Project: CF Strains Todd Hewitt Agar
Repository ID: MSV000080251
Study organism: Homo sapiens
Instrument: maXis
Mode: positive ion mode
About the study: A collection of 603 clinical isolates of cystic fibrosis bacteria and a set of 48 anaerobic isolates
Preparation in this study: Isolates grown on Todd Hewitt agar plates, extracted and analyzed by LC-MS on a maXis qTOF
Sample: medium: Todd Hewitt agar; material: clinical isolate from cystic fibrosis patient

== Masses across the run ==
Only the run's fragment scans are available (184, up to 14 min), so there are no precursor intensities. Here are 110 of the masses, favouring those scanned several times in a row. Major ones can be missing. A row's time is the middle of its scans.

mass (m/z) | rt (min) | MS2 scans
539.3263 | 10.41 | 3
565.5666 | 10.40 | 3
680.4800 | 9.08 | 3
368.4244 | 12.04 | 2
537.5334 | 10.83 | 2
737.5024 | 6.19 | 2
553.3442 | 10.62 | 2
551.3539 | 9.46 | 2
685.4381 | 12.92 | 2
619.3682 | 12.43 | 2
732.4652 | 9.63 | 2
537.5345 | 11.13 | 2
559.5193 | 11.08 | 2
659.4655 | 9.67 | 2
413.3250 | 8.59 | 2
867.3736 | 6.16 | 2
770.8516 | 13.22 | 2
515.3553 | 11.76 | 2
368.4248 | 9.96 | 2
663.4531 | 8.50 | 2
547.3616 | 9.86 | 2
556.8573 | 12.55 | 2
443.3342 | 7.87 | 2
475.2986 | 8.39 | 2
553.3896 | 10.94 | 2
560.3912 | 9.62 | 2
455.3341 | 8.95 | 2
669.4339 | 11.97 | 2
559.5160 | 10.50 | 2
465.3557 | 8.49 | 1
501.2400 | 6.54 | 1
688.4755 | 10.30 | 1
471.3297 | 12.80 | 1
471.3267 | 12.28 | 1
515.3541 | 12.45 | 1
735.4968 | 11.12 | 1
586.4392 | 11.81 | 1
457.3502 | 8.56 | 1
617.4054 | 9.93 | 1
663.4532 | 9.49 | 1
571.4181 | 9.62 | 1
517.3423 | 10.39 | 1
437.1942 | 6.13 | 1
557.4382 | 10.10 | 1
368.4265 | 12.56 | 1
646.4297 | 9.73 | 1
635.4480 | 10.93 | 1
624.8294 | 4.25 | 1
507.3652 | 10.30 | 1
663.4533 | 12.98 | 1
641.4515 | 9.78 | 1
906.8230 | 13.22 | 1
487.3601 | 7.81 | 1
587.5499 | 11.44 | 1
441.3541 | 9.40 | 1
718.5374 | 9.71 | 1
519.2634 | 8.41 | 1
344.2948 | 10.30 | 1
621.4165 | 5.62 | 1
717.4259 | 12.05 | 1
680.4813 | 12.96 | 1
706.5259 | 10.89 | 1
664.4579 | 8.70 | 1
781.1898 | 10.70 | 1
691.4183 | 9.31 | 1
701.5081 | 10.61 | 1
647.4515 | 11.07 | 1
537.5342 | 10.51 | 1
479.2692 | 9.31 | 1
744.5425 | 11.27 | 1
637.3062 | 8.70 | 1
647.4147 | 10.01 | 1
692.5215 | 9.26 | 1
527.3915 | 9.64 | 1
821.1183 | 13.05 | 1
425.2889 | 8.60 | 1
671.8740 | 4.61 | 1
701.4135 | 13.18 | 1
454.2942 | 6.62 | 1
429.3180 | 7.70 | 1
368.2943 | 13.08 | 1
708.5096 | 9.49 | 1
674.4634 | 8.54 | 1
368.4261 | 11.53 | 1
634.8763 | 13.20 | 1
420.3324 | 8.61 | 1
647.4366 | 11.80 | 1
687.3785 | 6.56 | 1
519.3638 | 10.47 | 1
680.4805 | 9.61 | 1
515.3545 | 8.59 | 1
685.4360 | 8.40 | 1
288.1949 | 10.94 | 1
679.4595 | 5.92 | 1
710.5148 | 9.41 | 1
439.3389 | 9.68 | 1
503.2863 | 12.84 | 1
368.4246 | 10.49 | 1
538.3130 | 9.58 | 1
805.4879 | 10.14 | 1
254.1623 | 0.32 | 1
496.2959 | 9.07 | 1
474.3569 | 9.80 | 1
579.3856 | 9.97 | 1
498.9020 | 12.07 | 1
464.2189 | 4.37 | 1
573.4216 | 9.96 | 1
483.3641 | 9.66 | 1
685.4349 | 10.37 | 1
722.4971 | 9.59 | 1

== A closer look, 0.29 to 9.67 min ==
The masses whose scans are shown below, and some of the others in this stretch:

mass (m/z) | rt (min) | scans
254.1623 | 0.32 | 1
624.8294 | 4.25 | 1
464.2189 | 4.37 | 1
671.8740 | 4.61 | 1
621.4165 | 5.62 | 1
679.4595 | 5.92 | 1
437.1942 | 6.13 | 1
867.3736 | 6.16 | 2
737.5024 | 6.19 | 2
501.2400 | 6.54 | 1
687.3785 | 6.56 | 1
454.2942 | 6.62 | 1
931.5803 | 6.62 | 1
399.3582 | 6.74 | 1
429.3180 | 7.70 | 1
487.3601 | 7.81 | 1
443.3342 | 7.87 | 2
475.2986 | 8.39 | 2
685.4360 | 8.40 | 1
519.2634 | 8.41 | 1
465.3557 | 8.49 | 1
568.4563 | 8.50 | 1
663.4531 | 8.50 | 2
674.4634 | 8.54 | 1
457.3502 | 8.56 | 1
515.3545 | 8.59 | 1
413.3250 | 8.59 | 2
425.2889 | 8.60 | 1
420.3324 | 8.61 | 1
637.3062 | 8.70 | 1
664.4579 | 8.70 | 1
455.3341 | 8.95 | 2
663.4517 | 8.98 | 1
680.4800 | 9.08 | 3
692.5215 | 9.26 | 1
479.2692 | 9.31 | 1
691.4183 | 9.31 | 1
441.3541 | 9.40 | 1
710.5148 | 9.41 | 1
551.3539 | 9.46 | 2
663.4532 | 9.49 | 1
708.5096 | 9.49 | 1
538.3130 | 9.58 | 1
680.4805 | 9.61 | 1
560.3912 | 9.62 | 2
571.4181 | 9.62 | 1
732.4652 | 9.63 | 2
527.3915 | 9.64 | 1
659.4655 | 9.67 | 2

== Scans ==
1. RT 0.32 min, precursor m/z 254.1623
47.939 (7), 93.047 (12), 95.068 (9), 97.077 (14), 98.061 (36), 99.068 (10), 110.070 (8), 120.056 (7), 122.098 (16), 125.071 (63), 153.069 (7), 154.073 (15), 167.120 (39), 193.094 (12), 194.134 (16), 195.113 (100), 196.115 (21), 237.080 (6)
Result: Tentatively Verpacamide A, NC(N)=NCCCC1NC(=O)C2CCCN2C1=O or a related isomer (C11H19N5O2, [M+H]+). Estimated probability 0.63.
Fragment ions:
195.113 = C10H15N2O2+ loss of CH5N3
125.071 = C6H9N2O+
120.056 = C6H6N3+
110.070 = C5H8N3+
98.061 = C5H8NO+
97.077 = C5H9N2+

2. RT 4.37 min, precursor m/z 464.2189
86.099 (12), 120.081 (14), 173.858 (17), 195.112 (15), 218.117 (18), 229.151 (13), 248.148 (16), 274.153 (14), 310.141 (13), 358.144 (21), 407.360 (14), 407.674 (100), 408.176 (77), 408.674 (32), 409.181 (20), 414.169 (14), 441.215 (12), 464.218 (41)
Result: By mass alone: 120.081 C8H10N+.

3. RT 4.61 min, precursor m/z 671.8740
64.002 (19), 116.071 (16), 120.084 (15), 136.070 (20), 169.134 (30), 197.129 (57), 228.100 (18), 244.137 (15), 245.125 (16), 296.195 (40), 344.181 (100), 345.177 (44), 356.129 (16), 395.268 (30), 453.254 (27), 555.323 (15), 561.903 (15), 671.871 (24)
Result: By mass alone: 169.134 C9H17N2O+, 116.071 C5H10NO2+.

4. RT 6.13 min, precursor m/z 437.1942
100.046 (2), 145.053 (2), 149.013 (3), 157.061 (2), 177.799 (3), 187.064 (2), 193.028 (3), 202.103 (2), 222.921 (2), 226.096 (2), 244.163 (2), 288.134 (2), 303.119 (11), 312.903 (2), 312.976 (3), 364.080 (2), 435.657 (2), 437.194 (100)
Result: Ion formula C24H30NaO6+; adduct and structure open. This ion alone may not settle the call.

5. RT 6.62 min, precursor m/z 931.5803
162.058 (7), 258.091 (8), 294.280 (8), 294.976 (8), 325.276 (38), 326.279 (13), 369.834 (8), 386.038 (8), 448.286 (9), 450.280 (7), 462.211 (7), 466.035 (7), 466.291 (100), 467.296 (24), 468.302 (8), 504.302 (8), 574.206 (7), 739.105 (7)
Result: Best ion formula, uncertain: C44H89N2O14P2+. This scan alone may not settle the call. Estimated probability 0.79.
Fragment ions:
294.280 = C19H36NO+
258.091 = C18H12NO+

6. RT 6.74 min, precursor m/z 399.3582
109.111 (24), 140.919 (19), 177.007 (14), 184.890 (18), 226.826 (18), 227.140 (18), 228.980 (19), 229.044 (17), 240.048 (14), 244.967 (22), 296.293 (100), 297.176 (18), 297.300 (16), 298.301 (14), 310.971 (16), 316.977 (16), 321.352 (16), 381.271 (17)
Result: Likely formula C23H46N2O3 ([M+H]+, ion C23H47N2O3+). Some main peaks are unassigned, so the spectrum may be mixed.

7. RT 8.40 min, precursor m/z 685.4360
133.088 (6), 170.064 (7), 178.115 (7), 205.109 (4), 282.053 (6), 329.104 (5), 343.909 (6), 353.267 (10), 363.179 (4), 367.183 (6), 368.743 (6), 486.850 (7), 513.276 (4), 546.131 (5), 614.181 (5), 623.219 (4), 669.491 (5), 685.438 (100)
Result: Ion formula C42H63NaO4P+; adduct and structure open. This ion alone may not settle the call.

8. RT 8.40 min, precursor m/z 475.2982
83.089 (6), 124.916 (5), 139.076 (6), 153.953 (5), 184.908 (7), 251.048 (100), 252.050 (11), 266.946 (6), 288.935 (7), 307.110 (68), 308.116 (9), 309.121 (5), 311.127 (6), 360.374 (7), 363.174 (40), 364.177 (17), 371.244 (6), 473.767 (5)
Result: Best ion formula, uncertain: C28H44O4P+. This scan alone may not settle the call.

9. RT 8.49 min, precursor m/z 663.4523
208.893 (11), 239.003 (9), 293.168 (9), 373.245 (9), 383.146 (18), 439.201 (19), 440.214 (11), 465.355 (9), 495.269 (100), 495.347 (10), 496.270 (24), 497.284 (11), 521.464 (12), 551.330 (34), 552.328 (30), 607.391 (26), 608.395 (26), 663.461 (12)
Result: Likely formula C42H63O4P ([M+H]+, ion C42H64O4P+).

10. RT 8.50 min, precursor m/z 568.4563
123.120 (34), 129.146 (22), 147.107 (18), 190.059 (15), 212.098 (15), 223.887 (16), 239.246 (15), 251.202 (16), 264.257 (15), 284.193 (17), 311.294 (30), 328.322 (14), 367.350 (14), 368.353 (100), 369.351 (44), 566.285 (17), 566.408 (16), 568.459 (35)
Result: Best ion formula, uncertain: C33H62NO6+. This scan alone may not settle the call. Some main peaks are unassigned, so the spectrum may be mixed.

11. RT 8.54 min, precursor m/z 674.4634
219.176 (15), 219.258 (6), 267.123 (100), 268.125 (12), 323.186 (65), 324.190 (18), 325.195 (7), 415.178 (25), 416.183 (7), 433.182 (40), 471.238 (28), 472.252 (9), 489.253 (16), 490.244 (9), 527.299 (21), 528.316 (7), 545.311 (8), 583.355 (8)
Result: Likely CC(C)(C)c1cc(CCC(=O)OCC(CO)(CO)COC(=O)CCc2cc(C(C)(C)C)c(O)c(C(C)(C)C)c2)cc(C(C)(C)C)c1O (C39H60O8, [M+NH4]+). Estimated probability 0.75.
Fragment ions:
545.311 = C31H45O8+
490.244 = C26H36NO8+
433.182 = C23H29O8+
323.186 = C18H27O5+
267.123 = C14H19O5+
Candidates for C39H60O8 [M+NH4]+, with the chance of each:
CC(C)(C)c1cc(CCC(=O)OCC(CO)(CO)COC(=O)CCc2cc(C(C)(C)C)c(O)c(C(C)(C)C)c2)cc(C(C)(C)C)c1O: 0.75
not listed: 0.25

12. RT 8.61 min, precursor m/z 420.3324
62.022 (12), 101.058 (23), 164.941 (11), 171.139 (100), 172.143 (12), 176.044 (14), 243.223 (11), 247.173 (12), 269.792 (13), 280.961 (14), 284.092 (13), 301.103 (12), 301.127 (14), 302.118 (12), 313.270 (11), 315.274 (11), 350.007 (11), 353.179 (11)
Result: Best ion formula, uncertain: C22H46NO6+. Some main peaks are unassigned, so the spectrum may be mixed.

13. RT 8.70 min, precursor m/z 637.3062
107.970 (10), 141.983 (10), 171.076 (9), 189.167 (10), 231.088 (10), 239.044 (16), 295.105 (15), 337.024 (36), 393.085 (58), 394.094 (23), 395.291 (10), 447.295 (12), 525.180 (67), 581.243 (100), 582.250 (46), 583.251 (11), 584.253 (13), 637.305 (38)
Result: Best ion formula, uncertain: C23H46N6NaO13+. This scan alone may not settle the call.

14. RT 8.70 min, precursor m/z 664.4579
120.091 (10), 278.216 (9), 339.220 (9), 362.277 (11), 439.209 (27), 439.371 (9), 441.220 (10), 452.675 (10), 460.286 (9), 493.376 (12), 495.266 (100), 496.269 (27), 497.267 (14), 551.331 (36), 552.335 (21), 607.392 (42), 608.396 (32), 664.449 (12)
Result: Best ion formula, uncertain: C42H64O4P+. The selected precursor is its M+1 isotope peak. Estimated probability 0.86.

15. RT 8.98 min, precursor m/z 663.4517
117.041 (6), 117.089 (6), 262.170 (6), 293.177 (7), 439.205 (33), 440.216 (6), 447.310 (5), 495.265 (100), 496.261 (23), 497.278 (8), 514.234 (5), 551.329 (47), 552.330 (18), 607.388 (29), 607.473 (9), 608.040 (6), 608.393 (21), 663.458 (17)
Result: Tentatively Tris(2,4-di-tert-butylphenyl)phosphate, CC(C)(C)c1ccc(OP(=O)(Oc2ccc(C(C)(C)C)cc2C(C)(C)C)Oc2ccc(C(C)(C)C)cc2C(C)(C)C)c(C(C)(C)C)c1 (C42H63O4P, [M+H]+). Estimated probability 0.50.
Fragment ions:
663.458 = C42H64O4P+ precursor
607.388 = C38H56O4P+ loss of C4H8
551.329 = C34H48O4P+
497.278 = C30H42O4P+
495.265 = C30H40O4P+
439.205 = C26H32O4P+
Candidates for C42H63O4P [M+H]+, with the chance of each:
Tris(2,4-di-tert-butylphenyl)phosphate, CC(C)(C)c1ccc(OP(=O)(Oc2ccc(C(C)(C)C)cc2C(C)(C)C)Oc2ccc(C(C)(C)C)cc2C(C)(C)C)c(C(C)(C)C)c1: 0.50
tris(2,3-ditert-butylphenyl) phosphate, CC(C)(C)c1cccc(OP(=O)(Oc2cccc(C(C)(C)C)c2C(C)(C)C)Oc2cccc(C(C)(C)C)c2C(C)(C)C)c1C(C)(C)C: 0.05
tris(2,5-ditert-butylphenyl) phosphate, CC(C)(C)c1ccc(C(C)(C)C)c(OP(=O)(Oc2cc(C(C)(C)C)ccc2C(C)(C)C)Oc2cc(C(C)(C)C)ccc2C(C)(C)C)c1: 0.04
tris(3,4-ditert-butylphenyl) phosphate, CC(C)(C)c1ccc(OP(=O)(Oc2ccc(C(C)(C)C)c(C(C)(C)C)c2)Oc2ccc(C(C)(C)C)c(C(C)(C)C)c2)cc1C(C)(C)C: 0.03
tris(3,5-ditert-butylphenyl) phosphate, CC(C)(C)c1cc(OP(=O)(Oc2cc(C(C)(C)C)cc(C(C)(C)C)c2)Oc2cc(C(C)(C)C)cc(C(C)(C)C)c2)cc(C(C)(C)C)c1: 0.03
not listed: 0.35

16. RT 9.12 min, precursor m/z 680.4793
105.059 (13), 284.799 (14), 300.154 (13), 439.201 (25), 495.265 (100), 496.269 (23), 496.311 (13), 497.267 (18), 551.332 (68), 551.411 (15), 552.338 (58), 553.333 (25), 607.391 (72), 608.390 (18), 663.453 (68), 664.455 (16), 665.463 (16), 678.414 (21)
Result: Best ion formula, uncertain: C42H67NO4P+. Estimated probability 0.86. Likely class: Organic phosphoric acids and derivatives.
Fragment ions:
663.453 = C42H64O4P+ loss of NH3
607.391 = C38H56O4P+ loss of C4H11N
495.265 = C30H40O4P+
439.201 = C26H32O4P+

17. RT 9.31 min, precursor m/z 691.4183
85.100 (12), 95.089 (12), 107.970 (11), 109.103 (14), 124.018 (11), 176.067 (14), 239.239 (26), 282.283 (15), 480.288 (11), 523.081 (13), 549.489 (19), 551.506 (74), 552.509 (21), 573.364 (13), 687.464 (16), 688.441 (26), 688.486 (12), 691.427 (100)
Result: By mass alone: 85.100 C6H13+.

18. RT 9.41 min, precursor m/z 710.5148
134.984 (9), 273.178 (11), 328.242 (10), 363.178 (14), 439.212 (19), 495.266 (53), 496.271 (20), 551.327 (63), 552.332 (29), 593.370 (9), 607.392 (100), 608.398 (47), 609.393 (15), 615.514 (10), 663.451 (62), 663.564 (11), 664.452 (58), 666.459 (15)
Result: Unknown.

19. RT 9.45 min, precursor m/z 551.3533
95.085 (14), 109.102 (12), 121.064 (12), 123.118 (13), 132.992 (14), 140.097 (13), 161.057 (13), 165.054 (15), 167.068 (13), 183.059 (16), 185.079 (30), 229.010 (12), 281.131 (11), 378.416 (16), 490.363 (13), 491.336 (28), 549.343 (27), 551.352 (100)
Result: Best ion formula, uncertain: C29H52NaO8+. This scan alone may not settle the call.

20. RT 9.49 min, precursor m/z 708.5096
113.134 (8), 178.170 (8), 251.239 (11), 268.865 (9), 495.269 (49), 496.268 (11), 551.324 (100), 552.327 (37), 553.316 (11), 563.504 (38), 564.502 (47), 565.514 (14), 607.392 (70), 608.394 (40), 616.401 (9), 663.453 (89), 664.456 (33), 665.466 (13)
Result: Losses from the precursor: C2H7N to 663.453.

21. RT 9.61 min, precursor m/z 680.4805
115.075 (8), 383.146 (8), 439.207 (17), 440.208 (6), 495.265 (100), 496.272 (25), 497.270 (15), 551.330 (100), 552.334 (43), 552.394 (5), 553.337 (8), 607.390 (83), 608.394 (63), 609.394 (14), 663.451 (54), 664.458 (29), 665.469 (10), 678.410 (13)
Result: [M+NH4]+ of C42H63O4P; probably Tris(2,4-di-tert-butylphenyl)phosphate, CC(C)(C)c1ccc(OP(=O)(Oc2ccc(C(C)(C)C)cc2C(C)(C)C)Oc2ccc(C(C)(C)C)cc2C(C)(C)C)c(C(C)(C)C)c1 or a near isomer. Estimated probability 0.85. Likely class: Organic phosphoric acids and derivatives.
Fragment ions:
663.451 = C42H64O4P+ loss of NH3
607.390 = C38H56O4P+ loss of C4H11N
551.330 = C34H48O4P+
495.265 = C30H40O4P+
Candidates for C42H63O4P [M+NH4]+, with the chance of each:
Tris(2,4-di-tert-butylphenyl)phosphate, CC(C)(C)c1ccc(OP(=O)(Oc2ccc(C(C)(C)C)cc2C(C)(C)C)Oc2ccc(C(C)(C)C)cc2C(C)(C)C)c(C(C)(C)C)c1: 0.43
not listed: 0.57

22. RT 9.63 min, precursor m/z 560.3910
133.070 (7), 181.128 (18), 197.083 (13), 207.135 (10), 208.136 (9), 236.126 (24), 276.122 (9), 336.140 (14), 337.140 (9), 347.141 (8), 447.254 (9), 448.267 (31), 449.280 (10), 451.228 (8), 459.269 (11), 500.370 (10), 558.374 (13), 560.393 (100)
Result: Best ion formula, uncertain: C31H55NNaO6+. This scan alone may not settle the call.

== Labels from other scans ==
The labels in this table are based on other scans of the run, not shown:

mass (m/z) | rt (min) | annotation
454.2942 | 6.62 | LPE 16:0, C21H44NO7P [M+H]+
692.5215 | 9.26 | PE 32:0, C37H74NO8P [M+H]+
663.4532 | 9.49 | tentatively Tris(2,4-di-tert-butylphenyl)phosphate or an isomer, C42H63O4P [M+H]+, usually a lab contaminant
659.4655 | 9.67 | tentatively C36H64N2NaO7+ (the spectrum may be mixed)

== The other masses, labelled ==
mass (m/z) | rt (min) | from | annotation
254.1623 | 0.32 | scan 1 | tentatively Verpacamide A or an isomer, C11H19N5O2 [M+H]+
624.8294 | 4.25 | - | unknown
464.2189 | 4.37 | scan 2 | unknown
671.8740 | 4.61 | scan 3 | unknown
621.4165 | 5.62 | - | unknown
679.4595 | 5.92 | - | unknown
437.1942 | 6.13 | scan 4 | probably C24H30NaO6+
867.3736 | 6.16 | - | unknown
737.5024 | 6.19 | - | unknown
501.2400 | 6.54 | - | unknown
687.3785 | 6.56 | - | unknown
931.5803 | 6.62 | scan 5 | tentatively C44H89N2O14P2+
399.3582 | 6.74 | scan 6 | probably C23H46N2O3 [M+H]+ (the spectrum may be mixed)
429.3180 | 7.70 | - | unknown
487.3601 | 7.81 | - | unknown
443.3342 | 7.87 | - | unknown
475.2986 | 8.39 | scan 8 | tentatively C28H44O4P+
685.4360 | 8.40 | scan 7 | probably C42H63NaO4P+
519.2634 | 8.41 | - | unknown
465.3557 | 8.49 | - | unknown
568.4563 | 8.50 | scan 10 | tentatively C33H62NO6+ (the spectrum may be mixed)
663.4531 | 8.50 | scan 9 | probably C42H63O4P [M+H]+
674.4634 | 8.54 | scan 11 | likely CC(C)(C)c1cc(CCC(=O)OCC(CO)(CO)COC(=O)CCc2cc(C(C)(C)C)c(O)c(C(C)(C)C)c2)cc(C(C)(C)C)c1O, C39H60O8 [M+NH4]+, usually a lab contaminant
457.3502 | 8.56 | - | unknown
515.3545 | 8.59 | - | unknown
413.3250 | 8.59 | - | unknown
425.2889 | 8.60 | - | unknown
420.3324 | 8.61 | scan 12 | tentatively C22H46NO6+ (the spectrum may be mixed)
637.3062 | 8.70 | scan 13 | tentatively C23H46N6NaO13+
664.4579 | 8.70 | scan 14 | perhaps an isotope peak of C42H64O4P+
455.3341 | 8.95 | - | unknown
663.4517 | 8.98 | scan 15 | tentatively Tris(2,4-di-tert-butylphenyl)phosphate, C42H63O4P [M+H]+, usually a lab contaminant
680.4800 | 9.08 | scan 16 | tentatively C42H67NO4P+
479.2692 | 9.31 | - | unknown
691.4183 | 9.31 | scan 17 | unknown
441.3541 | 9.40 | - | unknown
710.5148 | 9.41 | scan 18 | unknown
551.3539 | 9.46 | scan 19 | tentatively C29H52NaO8+
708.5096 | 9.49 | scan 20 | unknown
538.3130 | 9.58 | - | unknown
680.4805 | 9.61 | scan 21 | likely Tris(2,4-di-tert-butylphenyl)phosphate or an isomer, C42H63O4P [M+NH4]+, usually a lab contaminant
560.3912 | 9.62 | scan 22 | tentatively C31H55NNaO6+
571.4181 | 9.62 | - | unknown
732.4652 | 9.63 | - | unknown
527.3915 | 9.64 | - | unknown